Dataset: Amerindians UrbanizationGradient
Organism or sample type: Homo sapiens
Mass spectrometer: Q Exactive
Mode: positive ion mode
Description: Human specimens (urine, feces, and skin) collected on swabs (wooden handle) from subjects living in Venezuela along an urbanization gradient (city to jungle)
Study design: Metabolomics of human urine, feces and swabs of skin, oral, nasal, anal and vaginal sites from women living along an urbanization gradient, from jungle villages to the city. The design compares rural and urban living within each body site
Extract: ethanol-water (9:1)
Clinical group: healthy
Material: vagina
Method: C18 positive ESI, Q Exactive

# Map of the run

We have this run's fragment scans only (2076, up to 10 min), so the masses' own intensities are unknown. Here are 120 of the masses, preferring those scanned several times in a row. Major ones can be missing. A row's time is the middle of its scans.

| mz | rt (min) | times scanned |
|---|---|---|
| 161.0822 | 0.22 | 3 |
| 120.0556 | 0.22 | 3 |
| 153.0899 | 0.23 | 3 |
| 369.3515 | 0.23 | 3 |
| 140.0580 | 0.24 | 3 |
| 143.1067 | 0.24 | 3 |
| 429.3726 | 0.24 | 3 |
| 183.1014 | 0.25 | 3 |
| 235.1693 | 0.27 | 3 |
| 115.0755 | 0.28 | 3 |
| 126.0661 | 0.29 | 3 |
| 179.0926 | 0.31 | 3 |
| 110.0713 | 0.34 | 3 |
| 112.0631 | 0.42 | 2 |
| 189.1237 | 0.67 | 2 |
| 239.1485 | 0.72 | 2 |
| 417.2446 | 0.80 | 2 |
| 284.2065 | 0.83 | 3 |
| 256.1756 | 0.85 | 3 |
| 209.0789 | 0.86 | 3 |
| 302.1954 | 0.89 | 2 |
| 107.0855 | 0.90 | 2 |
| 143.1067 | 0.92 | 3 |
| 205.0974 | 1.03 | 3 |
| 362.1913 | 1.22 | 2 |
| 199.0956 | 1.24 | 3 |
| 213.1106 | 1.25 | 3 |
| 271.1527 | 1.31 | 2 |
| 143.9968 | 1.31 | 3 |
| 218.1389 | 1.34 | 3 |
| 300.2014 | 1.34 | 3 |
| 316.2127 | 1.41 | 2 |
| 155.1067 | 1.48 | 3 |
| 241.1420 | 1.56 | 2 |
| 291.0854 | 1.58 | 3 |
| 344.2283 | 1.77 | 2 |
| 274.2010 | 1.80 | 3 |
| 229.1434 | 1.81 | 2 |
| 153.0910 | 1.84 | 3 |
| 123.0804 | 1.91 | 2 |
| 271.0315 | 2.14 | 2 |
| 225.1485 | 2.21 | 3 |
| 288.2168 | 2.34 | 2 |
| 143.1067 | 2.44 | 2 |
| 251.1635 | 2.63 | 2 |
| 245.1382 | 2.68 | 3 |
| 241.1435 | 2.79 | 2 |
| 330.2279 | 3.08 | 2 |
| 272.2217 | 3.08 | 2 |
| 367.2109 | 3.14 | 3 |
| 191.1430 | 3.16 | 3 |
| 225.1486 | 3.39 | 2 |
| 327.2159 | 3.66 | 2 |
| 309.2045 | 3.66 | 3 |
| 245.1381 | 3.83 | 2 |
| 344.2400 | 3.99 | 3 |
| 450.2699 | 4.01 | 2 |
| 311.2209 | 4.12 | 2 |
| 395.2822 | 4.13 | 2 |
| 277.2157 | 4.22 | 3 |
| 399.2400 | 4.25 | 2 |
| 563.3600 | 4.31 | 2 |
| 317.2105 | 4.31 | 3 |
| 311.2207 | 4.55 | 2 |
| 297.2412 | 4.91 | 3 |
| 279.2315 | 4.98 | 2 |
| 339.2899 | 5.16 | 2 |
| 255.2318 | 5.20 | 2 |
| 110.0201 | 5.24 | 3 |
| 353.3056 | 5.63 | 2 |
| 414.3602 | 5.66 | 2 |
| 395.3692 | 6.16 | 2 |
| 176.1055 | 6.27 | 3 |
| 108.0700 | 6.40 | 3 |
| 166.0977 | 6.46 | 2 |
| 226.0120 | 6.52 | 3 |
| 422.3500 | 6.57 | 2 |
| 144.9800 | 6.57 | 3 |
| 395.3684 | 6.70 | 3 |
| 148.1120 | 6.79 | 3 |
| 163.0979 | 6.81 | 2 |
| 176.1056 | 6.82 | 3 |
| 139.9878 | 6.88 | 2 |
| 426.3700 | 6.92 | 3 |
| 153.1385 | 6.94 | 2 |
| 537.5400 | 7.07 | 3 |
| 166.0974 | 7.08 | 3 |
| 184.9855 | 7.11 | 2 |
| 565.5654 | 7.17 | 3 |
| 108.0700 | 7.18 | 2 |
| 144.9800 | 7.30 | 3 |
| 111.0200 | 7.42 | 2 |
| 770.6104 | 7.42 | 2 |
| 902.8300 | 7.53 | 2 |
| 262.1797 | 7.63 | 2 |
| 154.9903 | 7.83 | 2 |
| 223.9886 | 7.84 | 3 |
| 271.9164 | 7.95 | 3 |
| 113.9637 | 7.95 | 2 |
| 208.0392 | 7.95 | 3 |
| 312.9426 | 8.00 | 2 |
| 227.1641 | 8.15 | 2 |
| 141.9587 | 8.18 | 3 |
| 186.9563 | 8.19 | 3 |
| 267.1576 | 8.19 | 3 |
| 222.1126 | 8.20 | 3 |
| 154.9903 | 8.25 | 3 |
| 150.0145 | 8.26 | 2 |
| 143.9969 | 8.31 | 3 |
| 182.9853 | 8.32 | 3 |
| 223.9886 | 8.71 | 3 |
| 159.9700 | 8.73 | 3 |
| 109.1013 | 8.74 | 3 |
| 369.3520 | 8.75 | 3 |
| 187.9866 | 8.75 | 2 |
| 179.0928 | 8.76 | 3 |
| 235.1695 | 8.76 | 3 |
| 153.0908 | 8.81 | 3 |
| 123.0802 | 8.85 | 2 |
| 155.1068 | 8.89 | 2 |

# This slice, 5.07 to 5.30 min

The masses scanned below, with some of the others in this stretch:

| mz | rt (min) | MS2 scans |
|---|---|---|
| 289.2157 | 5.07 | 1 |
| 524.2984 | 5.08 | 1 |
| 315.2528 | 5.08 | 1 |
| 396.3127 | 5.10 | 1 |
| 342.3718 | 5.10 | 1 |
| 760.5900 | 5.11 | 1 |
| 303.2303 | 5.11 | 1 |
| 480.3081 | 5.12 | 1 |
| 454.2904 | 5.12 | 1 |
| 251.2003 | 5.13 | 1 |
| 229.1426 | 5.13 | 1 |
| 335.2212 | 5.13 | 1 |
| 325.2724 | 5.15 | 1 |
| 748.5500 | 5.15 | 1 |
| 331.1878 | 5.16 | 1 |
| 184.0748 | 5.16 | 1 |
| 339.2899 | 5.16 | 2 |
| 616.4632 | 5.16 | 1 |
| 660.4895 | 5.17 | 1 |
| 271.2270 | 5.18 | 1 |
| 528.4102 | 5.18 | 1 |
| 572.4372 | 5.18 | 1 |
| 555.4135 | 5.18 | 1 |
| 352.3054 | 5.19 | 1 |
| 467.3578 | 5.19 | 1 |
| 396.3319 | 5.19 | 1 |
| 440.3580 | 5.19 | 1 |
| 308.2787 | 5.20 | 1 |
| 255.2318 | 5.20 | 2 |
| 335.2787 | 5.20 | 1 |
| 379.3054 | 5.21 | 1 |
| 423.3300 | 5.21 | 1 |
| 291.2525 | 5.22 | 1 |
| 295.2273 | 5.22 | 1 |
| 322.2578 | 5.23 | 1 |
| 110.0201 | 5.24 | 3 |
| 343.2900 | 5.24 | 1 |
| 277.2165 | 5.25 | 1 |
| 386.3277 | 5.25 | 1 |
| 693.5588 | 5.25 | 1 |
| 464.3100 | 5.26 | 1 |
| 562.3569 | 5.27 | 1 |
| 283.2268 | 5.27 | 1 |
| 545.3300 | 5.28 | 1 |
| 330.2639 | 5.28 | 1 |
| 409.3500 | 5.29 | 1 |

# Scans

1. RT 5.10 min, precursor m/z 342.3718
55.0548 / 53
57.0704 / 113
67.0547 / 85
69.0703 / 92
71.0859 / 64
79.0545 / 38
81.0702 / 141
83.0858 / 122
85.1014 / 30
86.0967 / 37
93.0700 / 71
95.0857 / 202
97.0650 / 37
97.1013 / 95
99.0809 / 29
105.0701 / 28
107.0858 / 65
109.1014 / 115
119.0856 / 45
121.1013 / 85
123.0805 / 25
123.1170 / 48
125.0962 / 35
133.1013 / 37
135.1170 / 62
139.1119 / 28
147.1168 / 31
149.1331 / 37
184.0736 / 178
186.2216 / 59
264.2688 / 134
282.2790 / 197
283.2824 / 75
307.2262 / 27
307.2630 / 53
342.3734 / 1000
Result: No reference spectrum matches. No formula scored well. Fragments with one fitting formula: 135.1170 C10H15+, 123.1170 C9H15+, 119.0856 C9H11+, 109.1014 C8H13+, 107.0858 C8H11+, 105.0701 C8H9+, 99.0809 C6H11O+, 97.1013 C7H13+, 97.0650 C6H9O+, 95.0857 C7H11+, 93.0700 C7H9+, 86.0967 C5H12N+, 85.1014 C6H13+, 83.0858 C6H11+, 81.0702 C6H9+, 79.0545 C6H7+, 71.0859 C5H11+, 69.0703 C5H9+, 67.0547 C5H7+, 57.0704 C4H9+, 55.0548 C4H7+.

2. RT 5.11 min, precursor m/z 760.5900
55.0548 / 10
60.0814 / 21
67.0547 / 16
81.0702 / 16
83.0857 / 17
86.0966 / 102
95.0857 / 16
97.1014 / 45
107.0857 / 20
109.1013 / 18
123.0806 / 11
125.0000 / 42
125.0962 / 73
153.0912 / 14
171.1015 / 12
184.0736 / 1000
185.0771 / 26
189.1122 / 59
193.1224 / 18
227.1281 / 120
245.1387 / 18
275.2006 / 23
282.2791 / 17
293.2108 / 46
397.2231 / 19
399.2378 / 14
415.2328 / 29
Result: Likely the lipid PC 34:1 (C42H82NO8P, [M+H]+). This scan alone may not settle the call. Estimated probability 0.72.
Annotated peaks:
  86.0966 C5H12N+
  97.1014 C7H13+
  125.0000 C2H6O4P+
  184.0736 C5H15NO4P+
  189.1122 C9H17O4+
  227.1281 C12H19O4+
  293.2108 C18H29O3+

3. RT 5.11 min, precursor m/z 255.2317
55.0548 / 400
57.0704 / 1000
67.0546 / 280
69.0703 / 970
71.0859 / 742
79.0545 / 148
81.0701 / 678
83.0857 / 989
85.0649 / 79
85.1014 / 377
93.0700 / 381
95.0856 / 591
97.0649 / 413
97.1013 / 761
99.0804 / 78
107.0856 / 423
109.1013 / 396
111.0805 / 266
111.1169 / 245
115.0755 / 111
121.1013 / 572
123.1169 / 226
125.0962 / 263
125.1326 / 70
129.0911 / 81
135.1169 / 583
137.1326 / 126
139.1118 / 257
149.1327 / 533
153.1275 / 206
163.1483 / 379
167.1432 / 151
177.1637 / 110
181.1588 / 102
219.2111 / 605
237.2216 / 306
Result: The ion is C16H31O2+. Estimated probability 1.00. Likely class: Fatty Acyls.
Annotated peaks:
  55.0548 C4H7+
  57.0704 C4H9+
  67.0546 C5H7+
  69.0703 C5H9+
  71.0859 C5H11+
  79.0545 C6H7+
  81.0701 C6H9+
  83.0857 C6H11+
  85.0649 C5H9O+
  85.1014 C6H13+
  93.0700 C7H9+
  95.0856 C7H11+
  97.0649 C6H9O+
  97.1013 C7H13+
  99.0804 C6H11O+
  107.0856 C8H11+
  109.1013 C8H13+
  111.0805 C7H11O+
  111.1169 C8H15+
  115.0755 C6H11O2+
  123.1169 C9H15+
  125.1326 C9H17+
  129.0911 C7H13O2+
  135.1169 C10H15+
  137.1326 C10H17+
  139.1118 C9H15O+
  153.1275 C10H17O+
  167.1432 C11H19O+ loss of C5H12O
  177.1637 C13H21+
  181.1588 C12H21O+ loss of C4H10O
  219.2111 C16H27+ loss of 2 H2O
  237.2216 C16H29O+ loss of H2O

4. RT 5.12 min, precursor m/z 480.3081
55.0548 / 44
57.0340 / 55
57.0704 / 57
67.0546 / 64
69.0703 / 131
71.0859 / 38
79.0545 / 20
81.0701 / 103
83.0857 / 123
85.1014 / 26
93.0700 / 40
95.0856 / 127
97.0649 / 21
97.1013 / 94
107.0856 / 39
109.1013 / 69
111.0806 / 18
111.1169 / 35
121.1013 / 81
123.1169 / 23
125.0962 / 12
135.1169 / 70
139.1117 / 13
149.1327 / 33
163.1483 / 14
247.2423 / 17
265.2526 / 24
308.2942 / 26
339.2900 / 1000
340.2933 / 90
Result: Level 3: LPE 18:1 | C23H46NO7P | [M+H]+.
Annotated peaks:
  55.0548 C4H7+
  57.0340 C3H5O+
  57.0704 C4H9+
  67.0546 C5H7+
  69.0703 C5H9+
  81.0701 C6H9+
  83.0857 C6H11+
  93.0700 C7H9+
  95.0856 C7H11+
  97.1013 C7H13+
  109.1013 C8H13+
  135.1169 C10H15+
  339.2900 C21H39O3+

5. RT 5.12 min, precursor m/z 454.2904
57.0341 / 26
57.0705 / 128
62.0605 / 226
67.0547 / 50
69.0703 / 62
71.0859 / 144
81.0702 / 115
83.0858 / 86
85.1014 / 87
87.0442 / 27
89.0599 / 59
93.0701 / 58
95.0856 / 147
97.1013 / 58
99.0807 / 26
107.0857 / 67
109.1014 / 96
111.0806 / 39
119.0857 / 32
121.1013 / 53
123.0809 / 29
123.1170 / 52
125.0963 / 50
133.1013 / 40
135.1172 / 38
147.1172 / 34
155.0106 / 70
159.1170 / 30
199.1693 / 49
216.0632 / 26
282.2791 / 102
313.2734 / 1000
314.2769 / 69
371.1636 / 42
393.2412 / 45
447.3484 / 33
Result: [M+H]+ of LPE 16:0, C21H44NO7P (rule-based lipid annotation).
Annotated peaks:
  57.0705 C4H9+
  62.0605 C2H8NO+
  67.0547 C5H7+
  69.0703 C5H9+
  71.0859 C5H11+
  81.0702 C6H9+
  83.0858 C6H11+
  85.1014 C6H13+
  89.0599 C4H9O2+
  93.0701 C7H9+
  95.0856 C7H11+
  97.1013 C7H13+
  107.0857 C8H11+
  109.1014 C8H13+
  123.1170 C9H15+
  155.0106 C3H8O5P+
  199.1693 C12H23O2+
  282.2791 C18H36NO+
  313.2734 C19H37O3+
  393.2412 C19H38O6P+ loss of C2H7NO

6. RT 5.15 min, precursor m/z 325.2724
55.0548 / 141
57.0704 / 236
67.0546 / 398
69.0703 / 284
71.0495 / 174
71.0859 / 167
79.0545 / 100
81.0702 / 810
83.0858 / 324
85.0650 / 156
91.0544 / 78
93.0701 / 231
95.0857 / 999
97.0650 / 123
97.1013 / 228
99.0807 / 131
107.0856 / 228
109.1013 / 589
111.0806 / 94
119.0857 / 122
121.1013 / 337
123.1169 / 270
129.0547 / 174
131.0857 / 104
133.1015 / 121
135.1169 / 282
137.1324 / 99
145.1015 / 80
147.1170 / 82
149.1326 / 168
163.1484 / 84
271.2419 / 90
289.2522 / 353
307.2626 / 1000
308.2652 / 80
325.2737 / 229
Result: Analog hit: FA 16:1 | [M+H-H2O]+ | delta +88.0524 | +C4H8O2. That gives C20H37O3+. The scaffold is a hypothesis.
Annotated peaks:
  55.0548 C4H7+
  57.0704 C4H9+
  67.0546 C5H7+
  69.0703 C5H9+
  71.0495 C4H7O+
  71.0859 C5H11+
  79.0545 C6H7+
  81.0702 C6H9+
  83.0858 C6H11+
  85.0650 C5H9O+
  93.0701 C7H9+
  95.0857 C7H11+
  97.0650 C6H9O+
  97.1013 C7H13+
  99.0807 C6H11O+
  107.0856 C8H11+
  109.1013 C8H13+
  111.0806 C7H11O+
  119.0857 C9H11+
  123.1169 C9H15+
  135.1169 C10H15+
  137.1324 C10H17+
  149.1326 C11H17+
  163.1484 C12H19+
  307.2626 C20H35O2+ loss of H2O
  325.2737 C20H37O3+ precursor

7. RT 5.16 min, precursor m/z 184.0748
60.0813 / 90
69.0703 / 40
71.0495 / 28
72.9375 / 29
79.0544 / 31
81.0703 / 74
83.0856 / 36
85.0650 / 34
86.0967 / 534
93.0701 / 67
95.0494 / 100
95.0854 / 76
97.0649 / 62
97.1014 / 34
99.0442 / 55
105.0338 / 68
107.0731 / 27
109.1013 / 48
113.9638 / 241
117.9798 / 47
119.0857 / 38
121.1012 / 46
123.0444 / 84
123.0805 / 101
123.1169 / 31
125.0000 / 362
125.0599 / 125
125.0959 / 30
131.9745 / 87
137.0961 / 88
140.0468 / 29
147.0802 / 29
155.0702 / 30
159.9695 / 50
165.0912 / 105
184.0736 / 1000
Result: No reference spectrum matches. No formula scored well. Fragments with one fitting formula: 123.0444 C7H7O2+, 119.0857 C9H11+, 109.1013 C8H13+, 95.0494 C6H7O+, 93.0701 C7H9+, 86.0967 C5H12N+, 81.0703 C6H9+, 79.0544 C6H7+, 69.0703 C5H9+, 60.0813 C3H10N+.

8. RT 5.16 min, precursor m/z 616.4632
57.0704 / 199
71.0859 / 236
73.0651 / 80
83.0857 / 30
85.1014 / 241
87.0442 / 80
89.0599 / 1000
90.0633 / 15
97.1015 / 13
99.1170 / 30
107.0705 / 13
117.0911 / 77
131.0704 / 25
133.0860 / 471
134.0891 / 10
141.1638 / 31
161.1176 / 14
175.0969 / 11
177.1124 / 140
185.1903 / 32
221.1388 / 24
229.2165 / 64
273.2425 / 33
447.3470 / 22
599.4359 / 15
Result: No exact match. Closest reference: Polidocanol, CCCCCCCCCCCCOCCOCCOCCOCCOCCOCCOCCOCCOCCO ([M+NH4]+ 600.4681), shifted by +15.9949 (+O). That gives C30H62O11 ([M+NH4]+). Reads as an extra oxygen (hydroxylated or oxidized form).
Annotated peaks:
  57.0704 C4H9+
  71.0859 C5H11+
  73.0651 C4H9O+
  83.0857 C6H11+
  85.1014 C6H13+
  87.0442 C4H7O2+
  89.0599 C4H9O2+
  97.1015 C7H13+
  99.1170 C7H15+
  107.0705 C4H11O3+
  117.0911 C6H13O2+
  131.0704 C6H11O3+
  161.1176 C8H17O3+
  175.0969 C8H15O4+
  177.1124 C8H17O4+
  185.1903 C12H25O+
  221.1388 C10H21O5+
  229.2165 C14H29O2+
  273.2425 C16H33O3+
  599.4359 C30H63O11+ loss of NH3

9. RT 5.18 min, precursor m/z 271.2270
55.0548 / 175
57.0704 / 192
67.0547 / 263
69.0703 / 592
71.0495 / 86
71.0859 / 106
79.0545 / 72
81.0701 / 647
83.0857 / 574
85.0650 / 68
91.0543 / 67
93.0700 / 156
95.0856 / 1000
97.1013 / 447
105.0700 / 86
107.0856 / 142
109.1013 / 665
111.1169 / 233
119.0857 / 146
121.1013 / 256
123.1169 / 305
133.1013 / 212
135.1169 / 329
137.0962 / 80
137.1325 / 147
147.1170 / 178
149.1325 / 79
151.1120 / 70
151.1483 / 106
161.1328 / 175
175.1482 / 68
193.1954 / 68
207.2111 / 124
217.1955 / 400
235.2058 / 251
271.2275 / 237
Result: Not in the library, but it fragments like FA 18:2;O offset by -26.0157 = -C2H2. Likely C16H30O3, observed as [M+H]+. Reads as C2H2 fewer. The scaffold is a hypothesis.
Annotated peaks:
  55.0548 C4H7+
  57.0704 C4H9+
  67.0547 C5H7+
  69.0703 C5H9+
  71.0495 C4H7O+
  71.0859 C5H11+
  79.0545 C6H7+
  81.0701 C6H9+
  83.0857 C6H11+
  85.0650 C5H9O+
  91.0543 C7H7+
  93.0700 C7H9+
  95.0856 C7H11+
  97.1013 C7H13+
  105.0700 C8H9+
  107.0856 C8H11+
  109.1013 C8H13+
  111.1169 C8H15+
  119.0857 C9H11+
  123.1169 C9H15+
  135.1169 C10H15+
  137.1325 C10H17+
  147.1170 C11H15+
  149.1325 C11H17+
  217.1955 C16H25+ loss of 3 H2O
  235.2058 C16H27O+ loss of 2 H2O
  271.2275 C16H31O3+ precursor

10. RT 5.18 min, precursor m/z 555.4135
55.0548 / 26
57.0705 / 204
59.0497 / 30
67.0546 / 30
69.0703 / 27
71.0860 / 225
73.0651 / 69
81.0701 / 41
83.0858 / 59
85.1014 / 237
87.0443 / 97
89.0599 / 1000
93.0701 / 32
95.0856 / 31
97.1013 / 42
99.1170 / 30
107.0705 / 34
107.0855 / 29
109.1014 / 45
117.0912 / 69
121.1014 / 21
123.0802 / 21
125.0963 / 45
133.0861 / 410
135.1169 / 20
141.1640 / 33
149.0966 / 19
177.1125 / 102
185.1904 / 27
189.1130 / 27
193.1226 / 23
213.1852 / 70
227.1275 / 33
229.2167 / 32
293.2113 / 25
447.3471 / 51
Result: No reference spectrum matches. No formula scored well. Fragments with one fitting formula: 89.0599 C4H9O2+, 87.0443 C4H7O2+, 85.1014 C6H13+, 83.0858 C6H11+, 73.0651 C4H9O+, 71.0860 C5H11+, 57.0705 C4H9+.

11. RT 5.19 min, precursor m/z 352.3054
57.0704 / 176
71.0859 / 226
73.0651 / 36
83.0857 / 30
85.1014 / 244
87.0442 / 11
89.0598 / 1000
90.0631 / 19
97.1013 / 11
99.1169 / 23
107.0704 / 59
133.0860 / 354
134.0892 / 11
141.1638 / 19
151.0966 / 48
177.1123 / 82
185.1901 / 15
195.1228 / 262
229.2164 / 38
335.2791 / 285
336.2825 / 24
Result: C18H42NO5+; most likely C18H38O5 as [M+NH4]+. No structure assigned. Estimated probability 0.97. Likely class: Organooxygen compounds.
Annotated peaks:
  57.0704 C4H9+
  71.0859 C5H11+
  85.1014 C6H13+
  107.0704 C4H11O3+
  151.0966 C6H15O4+
  195.1228 C8H19O5+
  335.2791 C18H39O5+ loss of NH3
Structure candidates for C18H38O5 [M+NH4]+, most likely first:
  2-[2-[2-(2-decoxyethoxy)ethoxy]ethoxy]ethanol, CCCCCCCCCCOCCOCCOCCOCCO (0.37)
  2-[2-[2-[2-(8-methylnonoxy)ethoxy]ethoxy]ethoxy]ethanol, CC(C)CCCCCCCOCCOCCOCCOCCO (0.05)
  other (0.58)

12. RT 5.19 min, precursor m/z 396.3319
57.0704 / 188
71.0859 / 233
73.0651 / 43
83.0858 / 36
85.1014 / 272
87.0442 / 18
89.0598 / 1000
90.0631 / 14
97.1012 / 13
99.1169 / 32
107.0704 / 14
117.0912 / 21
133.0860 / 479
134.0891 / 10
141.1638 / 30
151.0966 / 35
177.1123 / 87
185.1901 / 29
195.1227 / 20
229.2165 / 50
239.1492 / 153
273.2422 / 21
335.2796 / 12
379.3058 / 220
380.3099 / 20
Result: Tentatively 2-[2-[2-[2-(2-decoxyethoxy)ethoxy]ethoxy]ethoxy]ethanol, CCCCCCCCCCOCCOCCOCCOCCOCCO or a related isomer (C20H42O6, [M+NH4]+). Estimated probability 0.53. Likely class: Organooxygen compounds.
Annotated peaks:
  57.0704 C4H9+
  71.0859 C5H11+
  73.0651 C4H9O+
  85.1014 C6H13+
  89.0598 C4H9O2+
  177.1123 C8H17O4+
  239.1492 C10H23O6+
  379.3058 C20H43O6+ loss of NH3

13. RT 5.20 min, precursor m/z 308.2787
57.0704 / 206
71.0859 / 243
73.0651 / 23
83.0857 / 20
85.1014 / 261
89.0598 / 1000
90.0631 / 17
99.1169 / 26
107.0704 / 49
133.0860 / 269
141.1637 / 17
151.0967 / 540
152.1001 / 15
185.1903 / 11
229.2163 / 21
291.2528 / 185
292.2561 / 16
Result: C16H38NO4+; most likely C16H34O4 as [M+NH4]+. No structure assigned. Estimated probability 0.98. Likely class: Organooxygen compounds.
Annotated peaks:
  57.0704 C4H9+
  71.0859 C5H11+
  85.1014 C6H13+
  107.0704 C4H11O3+
  151.0967 C6H15O4+
  291.2528 C16H35O4+ loss of NH3
Structure candidates for C16H34O4 [M+NH4]+, most likely first:
  2-[2-(2-decoxyethoxy)ethoxy]ethanol, CCCCCCCCCCOCCOCCOCCO (0.49)
  2-[2-[2-(8-methylnonoxy)ethoxy]ethoxy]ethanol, CC(C)CCCCCCCOCCOCCOCCO (0.14)
  2-[2-[2-(3-methylnonoxy)ethoxy]ethoxy]ethanol, CCCCCCC(C)CCOCCOCCOCCO (0.06)
  2-[2-[2-(7-methylnonoxy)ethoxy]ethoxy]ethanol, CCC(C)CCCCCCOCCOCCOCCO (0.04)
  other (0.27)

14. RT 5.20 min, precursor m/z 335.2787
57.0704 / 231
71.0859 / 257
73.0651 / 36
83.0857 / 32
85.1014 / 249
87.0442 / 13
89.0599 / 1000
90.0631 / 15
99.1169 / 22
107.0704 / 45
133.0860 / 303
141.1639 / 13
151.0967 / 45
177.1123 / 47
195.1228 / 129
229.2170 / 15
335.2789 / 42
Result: Elutes with scan 11, and together they fit one molecule, C18H38O5, as [M+NH4]+ there and [M+H]+ here. The ion is then C18H39O5+.
Annotated peaks:
  57.0704 C4H9+
  71.0859 C5H11+
  85.1014 C6H13+
  107.0704 C4H11O3+
  151.0967 C6H15O4+
  195.1228 C8H19O5+
  335.2789 C18H39O5+ precursor

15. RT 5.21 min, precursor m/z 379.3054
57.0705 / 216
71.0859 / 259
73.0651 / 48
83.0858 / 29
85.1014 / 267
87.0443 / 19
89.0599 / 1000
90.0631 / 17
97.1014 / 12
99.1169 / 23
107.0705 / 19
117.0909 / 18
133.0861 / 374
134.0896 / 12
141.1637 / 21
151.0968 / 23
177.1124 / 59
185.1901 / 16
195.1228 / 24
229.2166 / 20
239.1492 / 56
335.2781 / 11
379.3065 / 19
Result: Comes out with scan 12, and together they fit one molecule, C20H42O6, as [M+NH4]+ there and [M+H]+ here. So this ion is probably C20H43O6+.
Annotated peaks:
  57.0705 C4H9+
  71.0859 C5H11+
  73.0651 C4H9O+
  85.1014 C6H13+
  89.0599 C4H9O2+
  177.1124 C8H17O4+
  239.1492 C10H23O6+
  379.3065 C20H43O6+ precursor

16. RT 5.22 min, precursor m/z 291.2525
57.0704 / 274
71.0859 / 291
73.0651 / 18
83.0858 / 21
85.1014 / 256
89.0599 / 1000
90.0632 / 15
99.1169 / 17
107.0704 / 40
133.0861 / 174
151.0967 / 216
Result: Elutes with scan 13, and together they fit one molecule, C16H34O4, as [M+NH4]+ there and [M+H]+ here. That would make the ion C16H35O4+.
Annotated peaks:
  57.0704 C4H9+
  71.0859 C5H11+
  85.1014 C6H13+
  151.0967 C6H15O4+

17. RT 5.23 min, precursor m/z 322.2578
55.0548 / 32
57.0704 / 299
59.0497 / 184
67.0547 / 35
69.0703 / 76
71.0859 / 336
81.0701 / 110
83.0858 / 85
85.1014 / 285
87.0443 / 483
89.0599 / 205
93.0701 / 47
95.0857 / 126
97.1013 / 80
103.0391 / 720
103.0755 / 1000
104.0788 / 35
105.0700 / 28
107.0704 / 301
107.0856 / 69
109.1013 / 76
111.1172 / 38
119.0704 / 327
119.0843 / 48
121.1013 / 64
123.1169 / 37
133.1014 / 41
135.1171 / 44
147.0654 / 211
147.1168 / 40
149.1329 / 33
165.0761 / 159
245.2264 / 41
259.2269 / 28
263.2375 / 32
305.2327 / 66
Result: C16H36NO5+; most likely C16H32O5 as [M+NH4]+. No structure assigned. Estimated probability 0.97.
Annotated peaks:
  57.0704 C4H9+
  59.0497 C3H7O+
  69.0703 C5H9+
  71.0859 C5H11+
  81.0701 C6H9+
  83.0858 C6H11+
  85.1014 C6H13+
  87.0443 C4H7O2+
  89.0599 C4H9O2+
  93.0701 C7H9+
  95.0857 C7H11+
  97.1013 C7H13+
  103.0391 C4H7O3+
  103.0755 C5H11O2+
  107.0704 C4H11O3+
  107.0856 C8H11+
  109.1013 C8H13+
  119.0704 C5H11O3+
  135.1171 C10H15+
  147.0654 C6H11O4+
  165.0761 C6H13O5+
  305.2327 C16H33O5+ loss of NH3

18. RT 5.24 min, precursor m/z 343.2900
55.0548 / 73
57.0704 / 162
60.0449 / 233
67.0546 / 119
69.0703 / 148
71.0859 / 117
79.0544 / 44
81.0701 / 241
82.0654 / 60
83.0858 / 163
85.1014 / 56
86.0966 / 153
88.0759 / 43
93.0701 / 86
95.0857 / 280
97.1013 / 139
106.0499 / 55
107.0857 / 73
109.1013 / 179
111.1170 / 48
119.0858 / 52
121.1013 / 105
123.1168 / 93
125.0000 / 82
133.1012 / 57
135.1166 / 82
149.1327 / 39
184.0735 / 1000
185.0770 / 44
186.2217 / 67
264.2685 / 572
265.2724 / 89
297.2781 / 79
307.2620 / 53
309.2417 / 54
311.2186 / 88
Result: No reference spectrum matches. No formula scored well. Fragments with one fitting formula: 135.1166 C10H15+, 123.1168 C9H15+, 119.0858 C9H11+, 109.1013 C8H13+, 107.0857 C8H11+, 106.0499 C3H8NO3+, 97.1013 C7H13+, 95.0857 C7H11+, 93.0701 C7H9+, 86.0966 C5H12N+, 85.1014 C6H13+, 83.0858 C6H11+, 82.0654 C5H8N+, 81.0701 C6H9+, 71.0859 C5H11+, 69.0703 C5H9+, 67.0546 C5H7+, 60.0449 C2H6NO+, 57.0704 C4H9+, 55.0548 C4H7+.

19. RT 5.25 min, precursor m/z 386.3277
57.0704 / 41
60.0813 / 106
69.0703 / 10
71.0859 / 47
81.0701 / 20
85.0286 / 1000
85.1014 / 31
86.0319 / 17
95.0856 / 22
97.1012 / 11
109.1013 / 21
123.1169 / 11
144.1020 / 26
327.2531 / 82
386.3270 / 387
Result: Level 3: CAR 15:0 | C22H43NO4 | [M+H]+. Branching and the place of the chain on the backbone are not determined.
Annotated peaks:
  57.0704 C4H9+
  60.0813 C3H10N+
  71.0859 C5H11+
  85.0286 C4H5O2+
  327.2531 C19H35O4+ loss of C3H9N
  386.3270 C22H44NO4+ precursor

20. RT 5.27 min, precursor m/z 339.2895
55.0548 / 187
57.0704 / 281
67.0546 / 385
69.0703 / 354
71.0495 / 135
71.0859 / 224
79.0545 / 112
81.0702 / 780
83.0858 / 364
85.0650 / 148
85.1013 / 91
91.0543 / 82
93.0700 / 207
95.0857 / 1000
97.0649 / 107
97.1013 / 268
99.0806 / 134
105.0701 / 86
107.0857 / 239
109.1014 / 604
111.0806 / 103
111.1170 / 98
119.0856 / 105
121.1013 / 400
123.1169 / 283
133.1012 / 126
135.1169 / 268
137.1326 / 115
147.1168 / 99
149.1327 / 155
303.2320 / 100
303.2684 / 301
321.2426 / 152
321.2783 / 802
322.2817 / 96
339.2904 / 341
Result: The ion is C21H39O3+. Estimated probability 1.00. Likely class: Fatty Acyls.
Annotated peaks:
  55.0548 C4H7+
  57.0704 C4H9+
  67.0546 C5H7+
  69.0703 C5H9+
  71.0495 C4H7O+
  71.0859 C5H11+
  79.0545 C6H7+
  81.0702 C6H9+
  83.0858 C6H11+
  85.0650 C5H9O+
  85.1013 C6H13+
  91.0543 C7H7+
  93.0700 C7H9+
  95.0857 C7H11+
  97.0649 C6H9O+
  97.1013 C7H13+
  99.0806 C6H11O+
  105.0701 C8H9+
  107.0857 C8H11+
  109.1014 C8H13+
  111.0806 C7H11O+
  111.1170 C8H15+
  119.0856 C9H11+
  123.1169 C9H15+
  135.1169 C10H15+
  137.1326 C10H17+
  147.1168 C11H15+
  149.1327 C11H17+
  303.2684 C21H35O+ loss of 2 H2O
  321.2783 C21H37O2+ loss of H2O
  339.2904 C21H39O3+ precursor

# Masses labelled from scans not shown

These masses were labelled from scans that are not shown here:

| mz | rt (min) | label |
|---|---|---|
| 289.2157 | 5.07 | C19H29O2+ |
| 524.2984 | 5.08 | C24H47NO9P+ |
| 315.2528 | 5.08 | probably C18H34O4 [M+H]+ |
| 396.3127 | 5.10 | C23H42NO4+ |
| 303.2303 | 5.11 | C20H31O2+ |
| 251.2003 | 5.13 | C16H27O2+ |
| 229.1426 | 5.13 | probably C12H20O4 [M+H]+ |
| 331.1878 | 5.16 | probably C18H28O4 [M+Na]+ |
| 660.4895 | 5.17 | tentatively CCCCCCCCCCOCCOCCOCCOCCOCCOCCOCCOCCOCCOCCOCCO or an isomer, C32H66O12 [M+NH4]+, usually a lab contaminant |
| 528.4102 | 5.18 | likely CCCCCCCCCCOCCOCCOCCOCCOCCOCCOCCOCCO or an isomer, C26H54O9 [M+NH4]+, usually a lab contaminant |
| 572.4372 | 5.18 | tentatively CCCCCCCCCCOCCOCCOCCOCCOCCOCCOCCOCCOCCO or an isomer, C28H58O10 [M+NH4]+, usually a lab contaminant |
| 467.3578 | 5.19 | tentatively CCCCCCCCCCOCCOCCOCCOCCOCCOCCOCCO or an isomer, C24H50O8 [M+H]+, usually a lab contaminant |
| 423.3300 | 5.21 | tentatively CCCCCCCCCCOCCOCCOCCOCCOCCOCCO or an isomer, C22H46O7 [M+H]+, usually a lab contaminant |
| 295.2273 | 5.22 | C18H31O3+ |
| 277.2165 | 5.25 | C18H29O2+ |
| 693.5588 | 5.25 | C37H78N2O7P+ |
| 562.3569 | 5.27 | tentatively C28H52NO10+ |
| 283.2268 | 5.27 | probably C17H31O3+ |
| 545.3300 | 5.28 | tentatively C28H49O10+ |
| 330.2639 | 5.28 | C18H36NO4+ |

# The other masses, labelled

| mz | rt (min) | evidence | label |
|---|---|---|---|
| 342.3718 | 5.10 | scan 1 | no label |
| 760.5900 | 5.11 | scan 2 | likely PC 34:1, C42H82NO8P [M+H]+ |
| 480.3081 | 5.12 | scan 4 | LPE 18:1, C23H46NO7P [M+H]+ |
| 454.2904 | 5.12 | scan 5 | LPE 16:0, C21H44NO7P [M+H]+ |
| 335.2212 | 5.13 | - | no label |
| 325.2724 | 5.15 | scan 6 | C20H37O3+ |
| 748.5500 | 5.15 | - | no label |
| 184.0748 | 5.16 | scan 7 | no label |
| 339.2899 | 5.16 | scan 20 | C21H39O3+ |
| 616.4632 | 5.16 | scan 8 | probably C30H62O11 [M+NH4]+, in a PEG-type series, so probably a contaminant |
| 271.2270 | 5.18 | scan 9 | probably C16H30O3 [M+H]+ |
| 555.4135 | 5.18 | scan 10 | no label |
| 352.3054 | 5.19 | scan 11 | probably C18H38O5 [M+NH4]+, in a PEG-type series, so probably a contaminant |
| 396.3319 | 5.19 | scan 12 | tentatively 2-[2-[2-[2-(2-decoxyethoxy)ethoxy]ethoxy]ethoxy]ethanol or an isomer, C20H42O6 [M+NH4]+, usually a lab contaminant |
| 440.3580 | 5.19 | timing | probably [M+NH4]+ of the molecule that gives 423.3300 (tentatively CCCCCCCCCCOCCOCCOCCOCCOCCOCCO or an isomer), usually a lab contaminant |
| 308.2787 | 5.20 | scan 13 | probably C16H34O4 [M+NH4]+, in a PEG-type series, so probably a contaminant |
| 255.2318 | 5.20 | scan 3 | C16H31O2+ |
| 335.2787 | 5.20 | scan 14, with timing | probably [M+H]+ of the molecule that gives 352.3054 (C18H38O5), in a PEG-type series, so probably a contaminant |
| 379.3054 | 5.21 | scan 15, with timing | probably [M+H]+ of the molecule that gives 396.3319 (C20H42O6), usually a lab contaminant |
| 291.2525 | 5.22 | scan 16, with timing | probably [M+H]+ of the molecule that gives 308.2787 (C16H34O4), in a PEG-type series, so probably a contaminant |
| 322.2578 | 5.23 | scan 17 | probably C16H32O5 [M+NH4]+ |
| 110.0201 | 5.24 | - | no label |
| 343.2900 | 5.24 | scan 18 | no label |
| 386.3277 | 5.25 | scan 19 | CAR 15:0, C22H43NO4 [M+H]+ |
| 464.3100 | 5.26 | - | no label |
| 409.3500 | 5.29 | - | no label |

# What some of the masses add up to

- At 5.19 min, 2 masses probably come from one molecule, C18H38O5, in a PEG-type series, so probably a contaminant: 352.3054 [M+NH4]+ and 335.2787 [M+H]+.
- At 5.19 min, 2 masses probably come from one molecule, tentatively 2-[2-[2-[2-(2-decoxyethoxy)ethoxy]ethoxy]ethoxy]ethanol or an isomer (C20H42O6), usually a lab contaminant: 396.3319 [M+NH4]+ and 379.3054 [M+H]+.
- At 5.20 min, 2 masses probably come from one molecule, C16H34O4, in a PEG-type series, so probably a contaminant: 308.2787 [M+NH4]+ and 291.2525 [M+H]+.
- At 5.21 min, 2 masses probably come from one molecule, tentatively CCCCCCCCCCOCCOCCOCCOCCOCCOCCO or an isomer (C22H46O7), usually a lab contaminant: 423.3300 [M+H]+ and 440.3580 [M+NH4]+.